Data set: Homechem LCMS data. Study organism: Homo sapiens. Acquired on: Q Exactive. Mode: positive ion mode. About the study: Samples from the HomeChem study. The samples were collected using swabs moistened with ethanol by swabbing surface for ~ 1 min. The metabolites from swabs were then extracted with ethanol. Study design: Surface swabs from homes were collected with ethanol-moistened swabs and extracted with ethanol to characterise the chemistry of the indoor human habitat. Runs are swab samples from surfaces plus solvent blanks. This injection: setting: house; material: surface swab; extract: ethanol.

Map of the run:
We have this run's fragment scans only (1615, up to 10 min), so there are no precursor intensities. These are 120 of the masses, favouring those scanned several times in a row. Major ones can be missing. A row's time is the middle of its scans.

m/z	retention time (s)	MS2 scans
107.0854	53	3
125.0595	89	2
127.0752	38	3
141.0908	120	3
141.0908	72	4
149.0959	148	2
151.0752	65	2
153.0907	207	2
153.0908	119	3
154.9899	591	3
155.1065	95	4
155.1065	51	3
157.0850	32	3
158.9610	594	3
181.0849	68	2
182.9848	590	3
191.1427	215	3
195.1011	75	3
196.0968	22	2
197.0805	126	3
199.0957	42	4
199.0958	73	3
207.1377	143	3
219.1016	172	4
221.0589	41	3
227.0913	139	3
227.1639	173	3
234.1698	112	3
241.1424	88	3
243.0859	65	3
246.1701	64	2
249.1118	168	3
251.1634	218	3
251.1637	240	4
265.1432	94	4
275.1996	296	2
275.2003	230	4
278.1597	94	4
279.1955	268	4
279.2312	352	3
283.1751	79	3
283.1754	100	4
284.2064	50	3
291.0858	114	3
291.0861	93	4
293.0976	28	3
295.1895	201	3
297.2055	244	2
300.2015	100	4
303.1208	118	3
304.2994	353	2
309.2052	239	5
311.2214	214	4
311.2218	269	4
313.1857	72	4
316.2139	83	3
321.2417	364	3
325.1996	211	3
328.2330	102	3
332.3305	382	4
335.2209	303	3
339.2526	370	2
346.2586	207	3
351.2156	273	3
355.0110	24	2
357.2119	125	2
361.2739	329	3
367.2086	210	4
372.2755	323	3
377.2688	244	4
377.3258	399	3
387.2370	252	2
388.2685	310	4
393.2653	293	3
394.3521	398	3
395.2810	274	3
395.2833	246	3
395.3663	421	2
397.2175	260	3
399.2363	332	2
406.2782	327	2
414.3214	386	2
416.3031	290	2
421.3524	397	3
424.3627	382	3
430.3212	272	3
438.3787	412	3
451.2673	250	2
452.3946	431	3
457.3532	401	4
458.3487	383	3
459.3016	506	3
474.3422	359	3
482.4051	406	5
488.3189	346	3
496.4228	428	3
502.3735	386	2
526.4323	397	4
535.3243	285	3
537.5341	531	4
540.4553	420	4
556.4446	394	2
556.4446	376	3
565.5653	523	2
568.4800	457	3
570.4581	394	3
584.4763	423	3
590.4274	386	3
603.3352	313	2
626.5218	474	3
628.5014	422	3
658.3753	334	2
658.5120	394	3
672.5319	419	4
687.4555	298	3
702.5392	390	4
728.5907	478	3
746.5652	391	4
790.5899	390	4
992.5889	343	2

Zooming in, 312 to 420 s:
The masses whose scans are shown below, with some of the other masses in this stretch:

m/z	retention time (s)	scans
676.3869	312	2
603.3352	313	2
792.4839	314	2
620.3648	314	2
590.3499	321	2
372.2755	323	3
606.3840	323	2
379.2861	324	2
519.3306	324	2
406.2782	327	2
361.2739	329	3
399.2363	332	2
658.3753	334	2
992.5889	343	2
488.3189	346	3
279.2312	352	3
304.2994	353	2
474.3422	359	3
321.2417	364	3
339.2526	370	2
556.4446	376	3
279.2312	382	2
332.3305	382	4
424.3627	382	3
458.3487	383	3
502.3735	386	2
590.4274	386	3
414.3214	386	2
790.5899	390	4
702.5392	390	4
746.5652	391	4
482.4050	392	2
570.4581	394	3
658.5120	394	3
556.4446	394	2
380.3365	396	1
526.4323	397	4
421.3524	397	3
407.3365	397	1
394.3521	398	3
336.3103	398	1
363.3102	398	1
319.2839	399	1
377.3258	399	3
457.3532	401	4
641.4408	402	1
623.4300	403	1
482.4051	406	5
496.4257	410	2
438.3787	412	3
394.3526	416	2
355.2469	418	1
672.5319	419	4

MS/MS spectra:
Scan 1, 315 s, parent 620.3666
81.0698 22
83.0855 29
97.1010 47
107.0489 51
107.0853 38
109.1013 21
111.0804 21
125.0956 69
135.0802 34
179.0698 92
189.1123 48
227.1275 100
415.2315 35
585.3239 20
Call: Tentative composition C30H54NO12+.
Peaks:
  81.0698 = C6H9+
  83.0855 = C6H11+
  97.1010 = C7H13+
  107.0489 = C7H7O+
  107.0853 = C8H11+
  109.1013 = C8H13+
  111.0804 = C7H11O+
  125.0956 = C8H13O+
  135.0802 = C9H11O+
  179.0698 = C10H11O3+
  189.1123 = C9H17O4+
  227.1275 = C12H19O4+
  415.2315 = C21H35O8+
  585.3239 = C30H49O11+ (H2O + NH3 lost)

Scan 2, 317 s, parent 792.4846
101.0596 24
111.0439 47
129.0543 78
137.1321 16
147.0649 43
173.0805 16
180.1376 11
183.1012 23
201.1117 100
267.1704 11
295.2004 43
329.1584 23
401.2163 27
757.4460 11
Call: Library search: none. No confident formula. Mass differences fit H2O + NH3 to 757.4460. Low-mass fragments fit 137.1321 C10H17+, 129.0543 C6H9O3+, 111.0439 C6H7O2+, 101.0596 C5H9O2+.

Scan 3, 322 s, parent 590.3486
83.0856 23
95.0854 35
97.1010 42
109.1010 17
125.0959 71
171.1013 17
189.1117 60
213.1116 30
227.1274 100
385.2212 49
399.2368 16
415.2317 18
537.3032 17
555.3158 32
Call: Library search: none. No confident formula. Low-mass fragments fit 171.1013 C9H15O3+, 125.0959 C8H13O+, 109.1010 C8H13+, 97.1010 C7H13+, 95.0854 C7H11+, 83.0856 C6H11+.

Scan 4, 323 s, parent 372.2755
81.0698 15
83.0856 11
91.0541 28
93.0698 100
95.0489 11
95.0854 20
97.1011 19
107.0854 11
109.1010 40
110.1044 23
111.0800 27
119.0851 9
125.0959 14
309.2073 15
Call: Tentative composition C20H38NO5+. A better scan would help confirm this.
Peaks:
  81.0698 = C6H9+
  83.0856 = C6H11+
  91.0541 = C7H7+
  93.0698 = C7H9+
  95.0489 = C6H7O+
  95.0854 = C7H11+
  97.1011 = C7H13+
  107.0854 = C8H11+
  109.1010 = C8H13+
  111.0800 = C7H11O+
  119.0851 = C9H11+
  125.0959 = C8H13O+

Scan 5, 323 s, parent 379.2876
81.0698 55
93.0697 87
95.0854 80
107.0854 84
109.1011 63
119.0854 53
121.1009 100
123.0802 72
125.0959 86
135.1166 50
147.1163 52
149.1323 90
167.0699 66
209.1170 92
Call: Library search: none. No confident formula. Low-mass fragments fit 149.1323 C11H17+, 147.1163 C11H15+, 135.1166 C10H15+, 125.0959 C8H13O+, 123.0802 C8H11O+, 121.1009 C9H13+, 119.0854 C9H11+, 109.1011 C8H13+, 107.0854 C8H11+, 95.0854 C7H11+, 93.0697 C7H9+, 81.0698 C6H9+.

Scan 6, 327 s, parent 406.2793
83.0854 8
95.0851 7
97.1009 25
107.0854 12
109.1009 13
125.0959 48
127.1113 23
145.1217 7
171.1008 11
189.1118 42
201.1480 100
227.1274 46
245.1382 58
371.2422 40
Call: Tentative composition C20H40NO7+.
Peaks:
  83.0854 = C6H11+
  95.0851 = C7H11+
  97.1009 = C7H13+
  107.0854 = C8H11+
  109.1009 = C8H13+
  125.0959 = C8H13O+
  127.1113 = C8H15O+
  145.1217 = C8H17O2+
  171.1008 = C9H15O3+
  189.1118 = C9H17O4+
  201.1480 = C11H21O3+
  245.1382 = C12H21O5+ (C8H19NO2 lost)
  371.2422 = C20H35O6+ (H2O + NH3 lost)

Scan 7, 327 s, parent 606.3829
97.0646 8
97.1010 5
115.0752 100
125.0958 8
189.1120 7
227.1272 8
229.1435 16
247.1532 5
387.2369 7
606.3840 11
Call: Ion C30H56NO11+, likely [M+NH4]+ of C30H52O11; structure open.
Peaks:
  97.0646 = C6H9O+
  97.1010 = C7H13+
  115.0752 = C6H11O2+
  125.0958 = C8H13O+
  189.1120 = C9H17O4+
  227.1272 = C12H19O4+
  229.1435 = C12H21O4+
  247.1532 = C12H23O5+
  387.2369 = C20H35O7+
  606.3840 = C30H56NO11+ (precursor)
Possible structures for C30H52O11 [M+NH4]+ (probability):
  O=C(O)CCCCCOC(=O)CCCCCOC(=O)CCCCCOC(=O)CCCCCOC(=O)CCCCCO (in silico), p=0.15
  something else, p=0.85

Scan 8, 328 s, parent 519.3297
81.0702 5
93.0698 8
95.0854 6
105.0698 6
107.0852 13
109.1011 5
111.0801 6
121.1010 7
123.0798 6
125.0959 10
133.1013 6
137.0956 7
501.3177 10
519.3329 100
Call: Tentative composition C30H47O7+.
Peaks:
  81.0702 = C6H9+
  93.0698 = C7H9+
  95.0854 = C7H11+
  105.0698 = C8H9+
  107.0852 = C8H11+
  109.1011 = C8H13+
  111.0801 = C7H11O+
  121.1010 = C9H13+
  123.0798 = C8H11O+
  125.0959 = C8H13O+
  133.1013 = C10H13+
  137.0956 = C9H13O+
  519.3329 = C30H47O7+ (precursor)
Possible structures for C30H46O7 [M+H]+ (probability):
  Cucurbitacin F, CC(C)(O)C=CC(=O)C(C)(O)C1C(O)CC2(C)C3CC=C4C(CC(O)C(O)C4(C)C)C3(C)C(=O)CC12C, p=0.32
  something else, p=0.68

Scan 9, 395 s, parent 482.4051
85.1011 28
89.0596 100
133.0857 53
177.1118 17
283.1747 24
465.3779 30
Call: Ion C25H56NO7+, likely [M+NH4]+ of C25H52O7; structure open. Class: Organooxygen compounds.
Peaks:
  85.1011 = C6H13+
  283.1747 = C12H27O7+ (C13H29N lost)
  465.3779 = C25H53O7+ (NH3 lost)

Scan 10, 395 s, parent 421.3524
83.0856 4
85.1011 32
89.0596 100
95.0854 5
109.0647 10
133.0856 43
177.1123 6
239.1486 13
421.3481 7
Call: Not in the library, but it fragments like Laureth-5 (CCCCCCCCCCCCOCCOCCOCCOCCOCCO) offset by +14.0157 = +CH2. Formula C23H48O6, [M+H]+. Treat the relationship as a lead only.
Peaks:
  83.0856 = C6H11+
  85.1011 = C6H13+
  239.1486 = C10H23O6+ (C13H26 lost)
  421.3481 = C23H49O6+ (precursor)

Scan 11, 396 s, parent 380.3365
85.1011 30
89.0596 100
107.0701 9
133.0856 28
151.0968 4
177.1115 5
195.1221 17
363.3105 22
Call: [M+NH4]+ of C20H42O5; probably 3,6,9,12-Tetraoxatetracosan-1-ol, CCCCCCCCCCCCOCCOCCOCCOCCO or a near isomer. Class: Organooxygen compounds.
Peaks:
  85.1011 = C6H13+
  107.0701 = C4H11O3+
  151.0968 = C6H15O4+
  195.1221 = C8H19O5+ (C12H27N lost)
  363.3105 = C20H43O5+ (NH3 lost)

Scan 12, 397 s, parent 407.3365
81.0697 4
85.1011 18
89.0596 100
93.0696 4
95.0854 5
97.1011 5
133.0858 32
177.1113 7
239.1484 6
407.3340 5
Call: C22H46O6, [M+H]+: Laureth-5 or an isomer (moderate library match). C(CCCCCCCCCC)COCCOCCOCCOCCOCCO The spectrum does not place double bonds or branches.
Peaks:
  85.1011 = C6H13+
  97.1011 = C7H13+
  239.1484 = C10H23O6+ (C12H24 lost)
  407.3340 = C22H47O6+ (precursor)

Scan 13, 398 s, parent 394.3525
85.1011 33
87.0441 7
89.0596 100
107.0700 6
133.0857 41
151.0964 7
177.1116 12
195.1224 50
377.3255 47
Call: Ion C21H48NO5+, likely [M+NH4]+ of C21H44O5; structure open. Class: Organooxygen compounds.
Peaks:
  85.1011 = C6H13+
  87.0441 = C4H7O2+
  107.0700 = C4H11O3+
  151.0964 = C6H15O4+
  195.1224 = C8H19O5+ (C13H29N lost)
  377.3255 = C21H45O5+ (NH3 lost)
Possible structures for C21H44O5 [M+NH4]+ (probability):
  2-[2-[2-(2-tridecoxyethoxy)ethoxy]ethoxy]ethanol, CCCCCCCCCCCCCOCCOCCOCCOCCO, p=0.39
  2-[2-[2-[2-(11-methyldodecoxy)ethoxy]ethoxy]ethoxy]ethanol, CC(C)CCCCCCCCCCOCCOCCOCCOCCO, p=0.11
  CCCCCCCCCC(C)CCOCCOCCOCCOCCO (in silico), p=0.03
  something else, p=0.47

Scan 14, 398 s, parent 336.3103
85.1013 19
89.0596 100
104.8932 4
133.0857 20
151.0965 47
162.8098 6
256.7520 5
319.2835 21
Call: [M+NH4]+ of C18H38O4; probably Triethylene Glycol Monododecyl Ether, CCCCCCCCCCCCOCCOCCOCCO or a near isomer.
Peaks:
  85.1013 = C6H13+
  151.0965 = C6H15O4+ (C12H27N lost)
  319.2835 = C18H39O4+ (NH3 lost)

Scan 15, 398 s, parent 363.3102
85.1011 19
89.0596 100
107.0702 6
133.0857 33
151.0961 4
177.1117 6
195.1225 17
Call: Appears at about the same time as scan 11, and the two masses fit one molecule, C20H42O5, as [M+NH4]+ there and [M+H]+ here. That would make the ion C20H43O5+.
Peaks:
  85.1011 = C6H13+
  107.0702 = C4H11O3+
  151.0961 = C6H15O4+
  195.1225 = C8H19O5+ (C12H24 lost)

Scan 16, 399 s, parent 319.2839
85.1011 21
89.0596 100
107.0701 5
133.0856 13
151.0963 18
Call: Elutes with scan 14, and together they fit one molecule, C18H38O4, as [M+NH4]+ there and [M+H]+ here. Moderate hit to Triethylene Glycol Monododecyl Ether, CCCCCCCCCCCCOCCOCCOCCO; C18H38O4 as [M+H]+. The formula is firmer than the structure. Branching and double-bond position are not determined by this spectrum.
Peaks:
  85.1011 = C6H13+
  107.0701 = C4H11O3+
  151.0963 = C6H15O4+ (C12H24 lost)

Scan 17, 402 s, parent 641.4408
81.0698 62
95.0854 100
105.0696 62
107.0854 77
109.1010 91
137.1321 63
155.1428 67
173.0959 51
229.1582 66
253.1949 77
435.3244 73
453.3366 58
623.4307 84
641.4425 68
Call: The ion is C39H61O7+.
Peaks:
  81.0698 = C6H9+
  95.0854 = C7H11+
  105.0696 = C8H9+
  107.0854 = C8H11+
  109.1010 = C8H13+
  137.1321 = C10H17+
  155.1428 = C10H19O+
  173.0959 = C12H13O+
  229.1582 = C16H21O+
  253.1949 = C19H25+
  435.3244 = C30H43O2+
  453.3366 = C30H45O3+ (C9H16O4 lost)
  623.4307 = C39H59O6+ (H2O lost)
  641.4425 = C39H61O7+ (precursor)

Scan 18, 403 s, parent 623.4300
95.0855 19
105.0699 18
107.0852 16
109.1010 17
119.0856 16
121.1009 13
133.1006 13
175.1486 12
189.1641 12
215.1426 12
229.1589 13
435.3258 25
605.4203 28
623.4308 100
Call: The ion is C39H59O6+.
Peaks:
  95.0855 = C7H11+
  105.0699 = C8H9+
  107.0852 = C8H11+
  109.1010 = C8H13+
  119.0856 = C9H11+
  121.1009 = C9H13+
  133.1006 = C10H13+
  175.1486 = C13H19+
  189.1641 = C14H21+
  215.1426 = C15H19O+
  229.1589 = C16H21O+
  435.3258 = C30H43O2+ (C9H16O4 lost)
  605.4203 = C39H57O5+ (H2O lost)
  623.4308 = C39H59O6+ (precursor)

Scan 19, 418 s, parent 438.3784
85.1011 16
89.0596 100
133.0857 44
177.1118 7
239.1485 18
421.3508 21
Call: Ion C23H52NO6+, likely [M+NH4]+ of C23H48O6; structure open. Class: Organooxygen compounds.
Peaks:
  85.1011 = C6H13+
  239.1485 = C10H23O6+ (C13H29N lost)
  421.3508 = C23H49O6+ (NH3 lost)

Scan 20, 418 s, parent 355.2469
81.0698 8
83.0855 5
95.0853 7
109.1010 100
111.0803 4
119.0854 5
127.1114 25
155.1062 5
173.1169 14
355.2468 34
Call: The ion is C20H35O5+.
Peaks:
  81.0698 = C6H9+
  83.0855 = C6H11+
  95.0853 = C7H11+
  109.1010 = C8H13+
  111.0803 = C7H11O+
  119.0854 = C9H11+
  127.1114 = C8H15O+
  155.1062 = C9H15O2+
  173.1169 = C9H17O3+ (C11H18O2 lost)
  355.2468 = C20H35O5+ (precursor)

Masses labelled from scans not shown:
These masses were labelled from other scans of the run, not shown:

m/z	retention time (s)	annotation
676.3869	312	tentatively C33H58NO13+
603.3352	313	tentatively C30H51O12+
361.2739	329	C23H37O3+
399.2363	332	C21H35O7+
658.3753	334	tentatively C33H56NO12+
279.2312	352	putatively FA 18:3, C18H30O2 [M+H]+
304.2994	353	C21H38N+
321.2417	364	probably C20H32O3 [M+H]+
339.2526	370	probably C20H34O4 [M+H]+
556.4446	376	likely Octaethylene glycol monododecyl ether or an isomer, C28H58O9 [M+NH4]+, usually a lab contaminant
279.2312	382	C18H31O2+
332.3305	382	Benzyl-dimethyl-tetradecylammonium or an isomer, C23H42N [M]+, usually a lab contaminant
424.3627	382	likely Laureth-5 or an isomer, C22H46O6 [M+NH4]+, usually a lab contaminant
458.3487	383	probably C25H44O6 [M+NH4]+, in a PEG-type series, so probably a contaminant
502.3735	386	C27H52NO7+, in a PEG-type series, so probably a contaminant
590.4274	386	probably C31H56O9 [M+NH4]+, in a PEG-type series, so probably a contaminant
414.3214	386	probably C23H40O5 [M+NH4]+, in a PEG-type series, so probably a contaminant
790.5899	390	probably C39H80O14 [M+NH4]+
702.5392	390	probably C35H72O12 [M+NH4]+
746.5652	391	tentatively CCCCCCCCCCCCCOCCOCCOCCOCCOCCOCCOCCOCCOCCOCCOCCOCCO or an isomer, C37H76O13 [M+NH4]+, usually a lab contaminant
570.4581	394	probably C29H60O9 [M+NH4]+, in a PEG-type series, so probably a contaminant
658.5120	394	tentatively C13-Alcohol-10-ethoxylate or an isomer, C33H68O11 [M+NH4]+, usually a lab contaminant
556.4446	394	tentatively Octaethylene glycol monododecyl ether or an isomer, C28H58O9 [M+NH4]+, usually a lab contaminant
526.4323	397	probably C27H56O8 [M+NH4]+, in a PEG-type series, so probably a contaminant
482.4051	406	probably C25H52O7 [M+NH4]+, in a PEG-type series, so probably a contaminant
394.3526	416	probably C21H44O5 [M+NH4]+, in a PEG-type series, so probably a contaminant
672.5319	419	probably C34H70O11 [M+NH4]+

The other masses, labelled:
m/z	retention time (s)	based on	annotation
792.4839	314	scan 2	unknown
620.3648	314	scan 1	tentatively C30H54NO12+
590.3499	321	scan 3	unknown
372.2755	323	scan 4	tentatively C20H38NO5+
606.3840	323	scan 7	probably C30H52O11 [M+NH4]+
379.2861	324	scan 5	unknown
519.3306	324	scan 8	tentatively C30H47O7+
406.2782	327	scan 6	tentatively C20H40NO7+
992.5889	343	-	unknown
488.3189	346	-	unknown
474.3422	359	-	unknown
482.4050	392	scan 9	probably C25H52O7 [M+NH4]+, in a PEG-type series, so probably a contaminant
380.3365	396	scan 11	likely 3,6,9,12-Tetraoxatetracosan-1-ol or an isomer, C20H42O5 [M+NH4]+, usually a lab contaminant
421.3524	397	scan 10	probably C23H48O6 [M+H]+
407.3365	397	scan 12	tentatively Laureth-5 or an isomer, C22H46O6 [M+H]+, usually a lab contaminant
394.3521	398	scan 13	probably C21H44O5 [M+NH4]+, in a PEG-type series, so probably a contaminant
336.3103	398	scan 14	likely Triethylene Glycol Monododecyl Ether or an isomer, C18H38O4 [M+NH4]+, usually a lab contaminant
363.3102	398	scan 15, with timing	probably [M+H]+ of the molecule that gives 380.3365 (likely 3,6,9,12-Tetraoxatetracosan-1-ol or an isomer), usually a lab contaminant
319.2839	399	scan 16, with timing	probably [M+H]+ of the molecule that gives 336.3103 (likely Triethylene Glycol Monododecyl Ether or an isomer), usually a lab contaminant
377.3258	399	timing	probably [M+H]+ of the molecule that gives 394.3521 (C21H44O5), in a PEG-type series, so probably a contaminant
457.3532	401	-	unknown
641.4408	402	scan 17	C39H61O7+
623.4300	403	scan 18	C39H59O6+
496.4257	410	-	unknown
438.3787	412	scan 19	probably C23H48O6 [M+NH4]+, in a PEG-type series, so probably a contaminant
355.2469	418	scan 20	C20H35O5+

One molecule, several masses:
- At 396 s, 2 masses probably come from one molecule, likely 3,6,9,12-Tetraoxatetracosan-1-ol or an isomer (C20H42O5), usually a lab contaminant: 380.3365 [M+NH4]+ and 363.3102 [M+H]+.
- At 398 s, 2 masses probably come from one molecule, C21H44O5, in a PEG-type series, so probably a contaminant: 394.3521 [M+NH4]+ and 377.3258 [M+H]+.
- At 398 s, 2 masses probably come from one molecule, likely Triethylene Glycol Monododecyl Ether or an isomer (C18H38O4), usually a lab contaminant: 336.3103 [M+NH4]+ and 319.2839 [M+H]+.